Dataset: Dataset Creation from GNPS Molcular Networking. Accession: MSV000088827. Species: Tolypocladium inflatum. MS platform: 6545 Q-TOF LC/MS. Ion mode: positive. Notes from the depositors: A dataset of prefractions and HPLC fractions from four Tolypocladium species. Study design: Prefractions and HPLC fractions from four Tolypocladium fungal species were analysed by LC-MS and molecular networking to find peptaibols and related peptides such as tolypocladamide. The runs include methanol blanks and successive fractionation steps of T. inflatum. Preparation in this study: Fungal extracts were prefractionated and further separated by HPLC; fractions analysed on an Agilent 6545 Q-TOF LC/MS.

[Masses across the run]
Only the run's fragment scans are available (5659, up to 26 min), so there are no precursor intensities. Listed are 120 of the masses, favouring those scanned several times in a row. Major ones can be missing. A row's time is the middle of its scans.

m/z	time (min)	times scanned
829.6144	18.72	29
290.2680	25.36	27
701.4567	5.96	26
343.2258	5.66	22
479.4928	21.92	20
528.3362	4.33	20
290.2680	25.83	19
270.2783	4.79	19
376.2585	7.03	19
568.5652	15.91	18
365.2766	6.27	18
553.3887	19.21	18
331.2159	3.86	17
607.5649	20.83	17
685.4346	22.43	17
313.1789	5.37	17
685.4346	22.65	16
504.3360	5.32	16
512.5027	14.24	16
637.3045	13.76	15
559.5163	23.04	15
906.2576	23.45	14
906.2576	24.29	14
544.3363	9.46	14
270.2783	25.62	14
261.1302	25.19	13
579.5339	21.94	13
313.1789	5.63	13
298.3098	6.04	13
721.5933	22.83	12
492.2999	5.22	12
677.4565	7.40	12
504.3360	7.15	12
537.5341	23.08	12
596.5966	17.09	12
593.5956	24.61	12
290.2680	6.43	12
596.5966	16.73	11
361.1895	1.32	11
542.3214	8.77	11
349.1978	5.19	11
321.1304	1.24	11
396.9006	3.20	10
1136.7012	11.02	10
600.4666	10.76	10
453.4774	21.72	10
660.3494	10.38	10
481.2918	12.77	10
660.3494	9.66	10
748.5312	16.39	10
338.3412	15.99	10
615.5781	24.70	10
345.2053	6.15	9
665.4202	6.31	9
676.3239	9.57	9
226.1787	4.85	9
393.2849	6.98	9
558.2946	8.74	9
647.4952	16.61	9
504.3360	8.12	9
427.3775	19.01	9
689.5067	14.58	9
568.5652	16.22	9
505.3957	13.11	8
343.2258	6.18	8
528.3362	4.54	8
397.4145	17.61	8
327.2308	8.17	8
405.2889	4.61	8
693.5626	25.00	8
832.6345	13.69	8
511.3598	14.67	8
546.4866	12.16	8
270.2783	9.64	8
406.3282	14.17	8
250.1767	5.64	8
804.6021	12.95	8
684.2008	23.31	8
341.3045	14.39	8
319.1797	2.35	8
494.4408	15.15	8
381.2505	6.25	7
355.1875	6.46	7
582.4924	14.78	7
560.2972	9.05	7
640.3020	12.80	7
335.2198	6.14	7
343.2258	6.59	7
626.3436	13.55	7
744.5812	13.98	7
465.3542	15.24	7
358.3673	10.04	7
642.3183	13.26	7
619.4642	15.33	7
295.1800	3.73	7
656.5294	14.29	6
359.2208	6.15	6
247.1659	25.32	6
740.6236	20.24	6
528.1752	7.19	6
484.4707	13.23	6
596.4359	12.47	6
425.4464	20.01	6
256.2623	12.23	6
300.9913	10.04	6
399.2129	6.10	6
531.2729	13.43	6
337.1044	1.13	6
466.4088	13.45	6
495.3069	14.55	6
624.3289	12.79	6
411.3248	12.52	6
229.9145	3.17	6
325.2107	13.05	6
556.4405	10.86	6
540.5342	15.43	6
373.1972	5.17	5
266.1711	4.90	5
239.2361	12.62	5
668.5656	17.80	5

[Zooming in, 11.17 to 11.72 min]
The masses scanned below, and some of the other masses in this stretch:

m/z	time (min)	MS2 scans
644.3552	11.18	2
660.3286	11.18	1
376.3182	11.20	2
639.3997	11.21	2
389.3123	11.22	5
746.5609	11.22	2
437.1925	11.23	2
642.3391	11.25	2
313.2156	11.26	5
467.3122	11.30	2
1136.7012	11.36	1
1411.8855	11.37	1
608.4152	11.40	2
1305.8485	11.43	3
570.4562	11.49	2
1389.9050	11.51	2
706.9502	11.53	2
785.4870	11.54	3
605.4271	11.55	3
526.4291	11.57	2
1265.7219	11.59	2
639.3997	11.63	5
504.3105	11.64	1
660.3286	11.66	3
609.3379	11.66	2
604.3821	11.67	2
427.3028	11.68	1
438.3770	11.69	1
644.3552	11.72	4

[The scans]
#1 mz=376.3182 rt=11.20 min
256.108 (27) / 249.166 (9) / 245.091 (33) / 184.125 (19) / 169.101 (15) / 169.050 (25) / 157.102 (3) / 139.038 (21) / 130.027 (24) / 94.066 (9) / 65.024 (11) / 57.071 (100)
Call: By mass alone: 169.101 C13H13+, 94.066 C6H8N+, 57.071 C4H9+.

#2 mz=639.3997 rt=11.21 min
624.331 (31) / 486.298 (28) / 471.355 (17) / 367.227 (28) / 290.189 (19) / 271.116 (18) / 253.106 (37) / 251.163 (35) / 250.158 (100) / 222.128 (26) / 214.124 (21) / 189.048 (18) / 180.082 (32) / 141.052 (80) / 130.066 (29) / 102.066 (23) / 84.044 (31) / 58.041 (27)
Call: By mass alone: 84.044 C4H6NO+.

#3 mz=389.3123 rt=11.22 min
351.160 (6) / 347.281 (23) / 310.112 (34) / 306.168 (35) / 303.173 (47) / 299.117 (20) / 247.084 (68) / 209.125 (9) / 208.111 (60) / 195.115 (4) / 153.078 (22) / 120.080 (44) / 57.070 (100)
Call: Tentative composition C22H42N2NaO2+. This ion alone may not settle the call.

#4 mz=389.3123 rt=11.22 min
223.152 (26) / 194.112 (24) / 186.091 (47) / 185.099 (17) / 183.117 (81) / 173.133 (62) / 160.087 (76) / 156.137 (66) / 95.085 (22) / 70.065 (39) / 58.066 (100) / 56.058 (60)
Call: Tentative composition C22H42N2NaO2+. This ion alone may not settle the call.
Peak assignments: 183.117 C14H15+; 173.133 C13H17+; 95.085 C7H11+; 70.065 C4H8N+; 58.066 C3H8N+

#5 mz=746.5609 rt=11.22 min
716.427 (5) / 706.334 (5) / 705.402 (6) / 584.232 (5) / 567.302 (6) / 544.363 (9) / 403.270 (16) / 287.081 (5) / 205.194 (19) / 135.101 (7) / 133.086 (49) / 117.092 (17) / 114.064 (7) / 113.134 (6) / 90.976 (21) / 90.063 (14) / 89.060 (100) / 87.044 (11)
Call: C37H80NO13+; most likely C37H76O13 as [M+NH4]+. No structure assigned.
Structure candidates for C37H76O13 [M+NH4]+, most likely first: CCCCCCCCCCCCCOCCOCCOCCOCCOCCOCCOCCOCCOCCOCCOCCOCCO, p=0.30; CC(C)CCCCCCCCCCOCCOCCOCCOCCOCCOCCOCCOCCOCCOCCOCCOCCO, p=0.03; other, p=0.67
Peak assignments: 403.270 C21H39O7+; 135.101 C6H15O3+; 133.086 C6H13O3+; 117.092 C6H13O2+; 89.060 C4H9O2+; 87.044 C4H7O2+

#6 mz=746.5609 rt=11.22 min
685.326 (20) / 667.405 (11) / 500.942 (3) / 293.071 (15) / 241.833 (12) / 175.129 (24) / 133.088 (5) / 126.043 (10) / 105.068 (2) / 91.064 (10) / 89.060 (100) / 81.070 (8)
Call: C37H80NO13+; most likely C37H76O13 as [M+NH4]+. No structure assigned.
Structure candidates for C37H76O13 [M+NH4]+, most likely first: CCCCCCCCCCCCCOCCOCCOCCOCCOCCOCCOCCOCCOCCOCCOCCOCCO, p=0.26; CC(C)CCCCCCCCCCOCCOCCOCCOCCOCCOCCOCCOCCOCCOCCOCCOCCO, p=0.05; CCCCCCCOCCOCCOCCOCCOCCOCCOCCOCCOCCOCCOCCOCCOCCCCCC, p=0.04; other, p=0.65
Peak assignments: 293.071 C7H17O12+; 89.060 C4H9O2+; 81.070 C6H9+

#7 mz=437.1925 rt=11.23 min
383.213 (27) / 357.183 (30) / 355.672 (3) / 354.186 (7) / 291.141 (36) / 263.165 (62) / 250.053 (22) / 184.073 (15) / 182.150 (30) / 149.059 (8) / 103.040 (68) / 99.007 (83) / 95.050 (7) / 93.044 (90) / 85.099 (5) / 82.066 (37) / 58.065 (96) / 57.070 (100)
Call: Composition C24H30NaO6+; not identified further. This ion alone may not settle the call.

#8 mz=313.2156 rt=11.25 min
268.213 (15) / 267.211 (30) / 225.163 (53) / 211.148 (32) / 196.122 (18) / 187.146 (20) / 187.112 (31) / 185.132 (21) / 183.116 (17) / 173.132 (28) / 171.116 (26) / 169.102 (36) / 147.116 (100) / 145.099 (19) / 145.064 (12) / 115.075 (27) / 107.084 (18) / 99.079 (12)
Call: Composition C21H29O2+; not identified further. A better scan would help confirm this.

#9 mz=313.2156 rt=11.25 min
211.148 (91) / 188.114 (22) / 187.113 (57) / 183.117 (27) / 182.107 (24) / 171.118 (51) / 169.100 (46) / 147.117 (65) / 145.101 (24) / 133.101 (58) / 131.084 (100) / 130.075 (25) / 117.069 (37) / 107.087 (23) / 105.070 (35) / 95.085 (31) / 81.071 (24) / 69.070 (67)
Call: Composition C21H29O2+; not identified further.
Structure candidates for C21H28O2 [M+H]+, most likely first: dydrogesterone, CC(=O)C1CCC2C3C=CC4=CC(=O)CCC4(C)C3CCC12C, p=0.24; C#CC(O)C12CCCC=C1CCC1C3CCC(=O)C3(C)CCC12, p=0.15; other, p=0.61
Peak assignments: 211.148 C16H19+; 187.113 C13H15O+; 183.117 C14H15+; 171.118 C13H15+; 147.117 C11H15+; 145.101 C11H13+; 133.101 C10H13+; 107.087 C8H11+; 105.070 C8H9+; 95.085 C7H11+; 81.071 C6H9+; 69.070 C5H9+

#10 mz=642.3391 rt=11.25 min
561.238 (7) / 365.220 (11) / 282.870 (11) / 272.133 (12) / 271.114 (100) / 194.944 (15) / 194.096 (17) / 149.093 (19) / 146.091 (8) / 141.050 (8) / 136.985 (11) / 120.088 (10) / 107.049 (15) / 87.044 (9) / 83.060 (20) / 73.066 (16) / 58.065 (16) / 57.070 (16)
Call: By mass alone: 149.093 C5H13N2O3+, 87.044 C4H7O2+, 83.060 C4H7N2+, 58.065 C3H8N+, 57.070 C4H9+.

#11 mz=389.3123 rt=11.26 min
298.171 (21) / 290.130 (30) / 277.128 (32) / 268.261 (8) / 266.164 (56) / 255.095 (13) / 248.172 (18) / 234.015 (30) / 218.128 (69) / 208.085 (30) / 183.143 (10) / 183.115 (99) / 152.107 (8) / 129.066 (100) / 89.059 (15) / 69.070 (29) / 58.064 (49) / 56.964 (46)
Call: Tentative composition C22H42N2NaO2+. This ion alone may not settle the call.
Peak assignments: 152.107 C9H14NO+; 129.066 C5H9N2O2+; 69.070 C5H9+; 58.064 C3H8N+

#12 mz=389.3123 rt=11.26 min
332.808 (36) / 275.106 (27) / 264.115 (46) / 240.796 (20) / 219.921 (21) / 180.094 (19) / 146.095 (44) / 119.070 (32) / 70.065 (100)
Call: Tentative composition C22H42N2NaO2+. This ion alone may not settle the call.
Peak assignments: 146.095 C8H13NNa+; 70.065 C4H8N+

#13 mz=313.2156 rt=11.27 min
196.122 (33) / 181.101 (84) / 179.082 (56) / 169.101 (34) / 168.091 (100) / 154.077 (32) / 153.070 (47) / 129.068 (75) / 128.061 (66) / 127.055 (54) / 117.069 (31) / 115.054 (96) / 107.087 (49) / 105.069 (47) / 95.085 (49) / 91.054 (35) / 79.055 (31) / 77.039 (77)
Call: Tentative composition C21H29O2+.

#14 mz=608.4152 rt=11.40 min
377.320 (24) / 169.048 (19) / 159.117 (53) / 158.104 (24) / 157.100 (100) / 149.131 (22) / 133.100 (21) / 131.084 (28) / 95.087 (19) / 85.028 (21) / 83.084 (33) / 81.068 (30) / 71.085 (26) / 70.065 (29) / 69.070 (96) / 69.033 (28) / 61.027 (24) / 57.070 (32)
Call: Tentative composition C34H58NO8+. A better scan would help confirm this.

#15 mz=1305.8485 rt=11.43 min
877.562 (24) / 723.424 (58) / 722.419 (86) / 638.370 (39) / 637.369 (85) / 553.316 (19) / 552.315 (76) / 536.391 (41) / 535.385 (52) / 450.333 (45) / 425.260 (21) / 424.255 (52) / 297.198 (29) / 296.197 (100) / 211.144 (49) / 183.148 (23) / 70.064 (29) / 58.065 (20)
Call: By mass alone: 58.065 C3H8N+.

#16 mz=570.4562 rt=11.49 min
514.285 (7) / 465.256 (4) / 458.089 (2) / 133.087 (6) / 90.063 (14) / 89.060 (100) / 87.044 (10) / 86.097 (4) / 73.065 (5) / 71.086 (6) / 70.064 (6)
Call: C29H64NO9+; most likely C29H60O9 as [M+NH4]+. No structure assigned. Likely class: Organooxygen compounds. A better scan would help confirm this.
Structure candidates for C29H60O9 [M+NH4]+, most likely first: CCCCCCCCCCCC(C)OCCOCCOCCOCCOCCOCCOCCOCCO, p=0.21; CCCCCCCCCCCCCOCCOCCOCCOCCOCCOCCOCCOCCO, p=0.11; CCCCCCCCCCC(CC)OCCOCCOCCOCCOCCOCCOCCOCCO (in silico), p=0.03; CCCCCCC(CCCCCC)OCCOCCOCCOCCOCCOCCOCCOCCO (in silico), p=0.03; other, p=0.62
Peak assignments: 133.087 C6H13O3+; 89.060 C4H9O2+; 87.044 C4H7O2+; 73.065 C4H9O+; 71.086 C5H11+

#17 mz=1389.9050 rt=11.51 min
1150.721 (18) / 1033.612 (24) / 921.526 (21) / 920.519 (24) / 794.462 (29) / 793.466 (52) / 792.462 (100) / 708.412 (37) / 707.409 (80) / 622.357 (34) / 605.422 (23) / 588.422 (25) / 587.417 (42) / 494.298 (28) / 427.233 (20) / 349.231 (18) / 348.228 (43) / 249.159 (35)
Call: Tentative composition C68H121N14O16+. Much of the strong signal is not assigned to this ion.

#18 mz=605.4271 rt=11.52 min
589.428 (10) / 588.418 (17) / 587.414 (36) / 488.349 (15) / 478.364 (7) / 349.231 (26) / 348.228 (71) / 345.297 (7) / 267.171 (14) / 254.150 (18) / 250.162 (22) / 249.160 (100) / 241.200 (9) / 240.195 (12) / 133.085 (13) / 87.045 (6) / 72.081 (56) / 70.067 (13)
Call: By mass alone: 87.045 C4H7O2+, 72.081 C4H10N+.

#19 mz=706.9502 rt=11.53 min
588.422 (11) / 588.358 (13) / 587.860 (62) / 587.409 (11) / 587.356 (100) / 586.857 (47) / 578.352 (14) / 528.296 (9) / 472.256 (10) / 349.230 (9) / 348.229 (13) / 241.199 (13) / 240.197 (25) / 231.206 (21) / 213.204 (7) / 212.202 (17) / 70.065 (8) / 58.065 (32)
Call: By mass alone: 70.065 C4H8N+, 58.065 C3H8N+.

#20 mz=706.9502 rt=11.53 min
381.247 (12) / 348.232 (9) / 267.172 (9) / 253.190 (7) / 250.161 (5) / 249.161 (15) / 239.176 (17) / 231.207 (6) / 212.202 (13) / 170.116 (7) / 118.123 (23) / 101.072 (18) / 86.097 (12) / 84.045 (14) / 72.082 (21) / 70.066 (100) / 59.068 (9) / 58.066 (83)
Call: By mass alone: 118.123 C6H16NO+, 101.072 C4H9N2O+, 84.045 C4H6NO+, 70.066 C4H8N+.

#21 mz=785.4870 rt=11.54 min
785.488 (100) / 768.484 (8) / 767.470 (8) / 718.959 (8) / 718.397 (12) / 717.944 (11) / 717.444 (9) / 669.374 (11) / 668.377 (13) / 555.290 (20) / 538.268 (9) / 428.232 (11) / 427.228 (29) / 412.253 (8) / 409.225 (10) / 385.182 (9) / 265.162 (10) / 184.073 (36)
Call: No annotation.

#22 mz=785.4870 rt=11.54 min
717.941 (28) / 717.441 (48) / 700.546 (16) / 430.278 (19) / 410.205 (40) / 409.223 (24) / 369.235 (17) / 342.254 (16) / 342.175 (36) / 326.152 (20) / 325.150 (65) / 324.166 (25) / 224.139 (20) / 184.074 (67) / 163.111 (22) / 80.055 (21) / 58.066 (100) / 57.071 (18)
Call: By mass alone: 57.071 C4H9+.

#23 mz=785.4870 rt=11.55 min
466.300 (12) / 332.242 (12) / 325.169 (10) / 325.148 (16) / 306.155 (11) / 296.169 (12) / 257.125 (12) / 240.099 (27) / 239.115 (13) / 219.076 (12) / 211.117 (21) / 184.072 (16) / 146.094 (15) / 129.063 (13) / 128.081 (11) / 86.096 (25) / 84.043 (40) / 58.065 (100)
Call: By mass alone: 86.096 C5H12N+, 58.065 C3H8N+.

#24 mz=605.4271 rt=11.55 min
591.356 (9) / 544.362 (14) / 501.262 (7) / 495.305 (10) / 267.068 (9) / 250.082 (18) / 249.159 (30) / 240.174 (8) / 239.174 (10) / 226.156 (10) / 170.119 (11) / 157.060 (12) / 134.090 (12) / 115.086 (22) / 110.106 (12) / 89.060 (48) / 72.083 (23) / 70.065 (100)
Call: By mass alone: 89.060 C4H9O2+, 70.065 C4H8N+.

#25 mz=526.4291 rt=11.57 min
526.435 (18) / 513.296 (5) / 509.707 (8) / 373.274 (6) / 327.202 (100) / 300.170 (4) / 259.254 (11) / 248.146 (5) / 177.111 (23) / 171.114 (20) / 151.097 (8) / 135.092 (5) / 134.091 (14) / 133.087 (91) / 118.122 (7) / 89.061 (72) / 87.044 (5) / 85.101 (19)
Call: C27H60NO8+; most likely C27H56O8 as [M+NH4]+. No structure assigned. Likely class: Organooxygen compounds.
Structure candidates for C27H56O8 [M+NH4]+, most likely first: CCCCCCCCCCCCCOCCOCCOCCOCCOCCOCCOCCO, p=0.19; CCCCCCCCCCCC(C)OCCOCCOCCOCCOCCOCCOCCO (in silico), p=0.10; other, p=0.71
Peak assignments: 526.435 precursor; 327.202 C14H31O8+; 151.097 C6H15O4+; 87.044 C4H7O2+; 85.101 C6H13+

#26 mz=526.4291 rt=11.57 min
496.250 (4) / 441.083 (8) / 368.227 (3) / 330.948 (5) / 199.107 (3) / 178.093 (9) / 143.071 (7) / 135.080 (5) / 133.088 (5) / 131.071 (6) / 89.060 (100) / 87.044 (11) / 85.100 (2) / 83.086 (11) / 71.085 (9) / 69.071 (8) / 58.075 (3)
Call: C27H60NO8+; most likely C27H56O8 as [M+NH4]+. No structure assigned. Likely class: Organooxygen compounds. A better scan would help confirm this.
Structure candidates for C27H56O8 [M+NH4]+, most likely first: CCCCCCCCCCCCCOCCOCCOCCOCCOCCOCCOCCO, p=0.17; CCCCCCCCCCCC(C)OCCOCCOCCOCCOCCOCCOCCO (in silico), p=0.09; other, p=0.74
Peak assignments: 143.071 C7H11O3+; 135.080 C9H11O+; 87.044 C4H7O2+; 83.086 C6H11+; 71.085 C5H11+

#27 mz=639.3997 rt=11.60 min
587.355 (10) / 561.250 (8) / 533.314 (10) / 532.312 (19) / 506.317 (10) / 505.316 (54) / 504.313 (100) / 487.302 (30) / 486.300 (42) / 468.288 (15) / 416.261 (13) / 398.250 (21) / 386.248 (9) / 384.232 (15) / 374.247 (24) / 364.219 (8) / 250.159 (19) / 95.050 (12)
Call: By mass alone: 95.050 C6H7O+.

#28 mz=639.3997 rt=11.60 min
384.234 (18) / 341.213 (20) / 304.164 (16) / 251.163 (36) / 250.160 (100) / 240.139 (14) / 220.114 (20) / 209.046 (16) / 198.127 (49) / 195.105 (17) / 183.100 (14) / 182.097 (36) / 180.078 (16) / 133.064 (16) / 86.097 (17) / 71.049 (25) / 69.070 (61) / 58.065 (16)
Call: By mass alone: 86.097 C5H12N+, 71.049 C4H7O+, 69.070 C5H9+, 58.065 C3H8N+.

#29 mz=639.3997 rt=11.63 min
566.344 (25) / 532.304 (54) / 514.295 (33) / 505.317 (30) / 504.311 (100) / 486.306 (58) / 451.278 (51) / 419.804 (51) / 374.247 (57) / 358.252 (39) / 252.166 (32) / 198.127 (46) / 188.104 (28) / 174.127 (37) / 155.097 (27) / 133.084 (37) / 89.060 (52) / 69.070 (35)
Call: By mass alone: 174.127 C12H16N+, 89.060 C4H9O2+, 69.070 C5H9+.

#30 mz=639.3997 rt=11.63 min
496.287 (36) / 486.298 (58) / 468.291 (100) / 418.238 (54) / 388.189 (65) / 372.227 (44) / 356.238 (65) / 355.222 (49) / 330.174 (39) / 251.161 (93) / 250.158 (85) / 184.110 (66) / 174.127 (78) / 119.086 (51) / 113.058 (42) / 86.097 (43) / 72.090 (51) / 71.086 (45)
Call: By mass alone: 119.086 C9H11+.

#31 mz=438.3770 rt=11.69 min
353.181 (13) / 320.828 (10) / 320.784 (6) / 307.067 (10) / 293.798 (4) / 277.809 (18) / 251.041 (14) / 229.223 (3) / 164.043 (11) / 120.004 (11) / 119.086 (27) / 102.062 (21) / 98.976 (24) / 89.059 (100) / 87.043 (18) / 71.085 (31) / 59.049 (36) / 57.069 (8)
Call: By mass alone: 119.086 C9H11+, 89.059 C4H9O2+.

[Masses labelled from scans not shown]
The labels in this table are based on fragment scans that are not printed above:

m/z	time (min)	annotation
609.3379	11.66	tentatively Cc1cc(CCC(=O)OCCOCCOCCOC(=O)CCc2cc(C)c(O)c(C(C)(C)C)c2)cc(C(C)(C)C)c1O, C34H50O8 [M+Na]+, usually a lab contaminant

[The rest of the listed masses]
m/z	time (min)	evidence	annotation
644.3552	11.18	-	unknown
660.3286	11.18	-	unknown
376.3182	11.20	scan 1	unknown
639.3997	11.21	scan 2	unknown
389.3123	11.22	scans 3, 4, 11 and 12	tentatively C22H42N2NaO2+
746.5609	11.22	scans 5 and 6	probably C37H76O13 [M+NH4]+
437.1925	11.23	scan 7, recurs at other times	probably C24H30NaO6+ (perhaps background, or a peak's tail)
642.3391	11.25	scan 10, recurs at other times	unknown (perhaps background, or a peak's tail)
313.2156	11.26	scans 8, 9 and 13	probably C21H29O2+
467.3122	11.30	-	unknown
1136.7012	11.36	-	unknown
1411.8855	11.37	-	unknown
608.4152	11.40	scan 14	tentatively C34H58NO8+
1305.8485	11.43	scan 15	unknown
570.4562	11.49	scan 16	probably C29H60O9 [M+NH4]+
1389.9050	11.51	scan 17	tentatively C68H121N14O16+ (the spectrum may be mixed)
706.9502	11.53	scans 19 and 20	unknown
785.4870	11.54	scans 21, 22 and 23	unknown
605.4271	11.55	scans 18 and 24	unknown
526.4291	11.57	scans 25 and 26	probably C27H56O8 [M+NH4]+
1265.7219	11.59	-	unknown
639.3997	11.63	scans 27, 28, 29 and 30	unknown
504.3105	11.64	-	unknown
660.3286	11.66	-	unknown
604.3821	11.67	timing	probably [M+NH4]+ of the molecule that gives 609.3379 (C34H50O8), usually a lab contaminant
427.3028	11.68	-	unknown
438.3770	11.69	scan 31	unknown
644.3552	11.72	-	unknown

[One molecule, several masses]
- At 11.66 min, 2 masses probably come from one molecule, tentatively Cc1cc(CCC(=O)OCCOCCOCCOC(=O)CCc2cc(C)c(O)c(C(C)(C)C)c2)cc(C(C)(C)C)c1O (C34H50O8), usually a lab contaminant: 609.3379 [M+Na]+ and 604.3821 [M+NH4]+.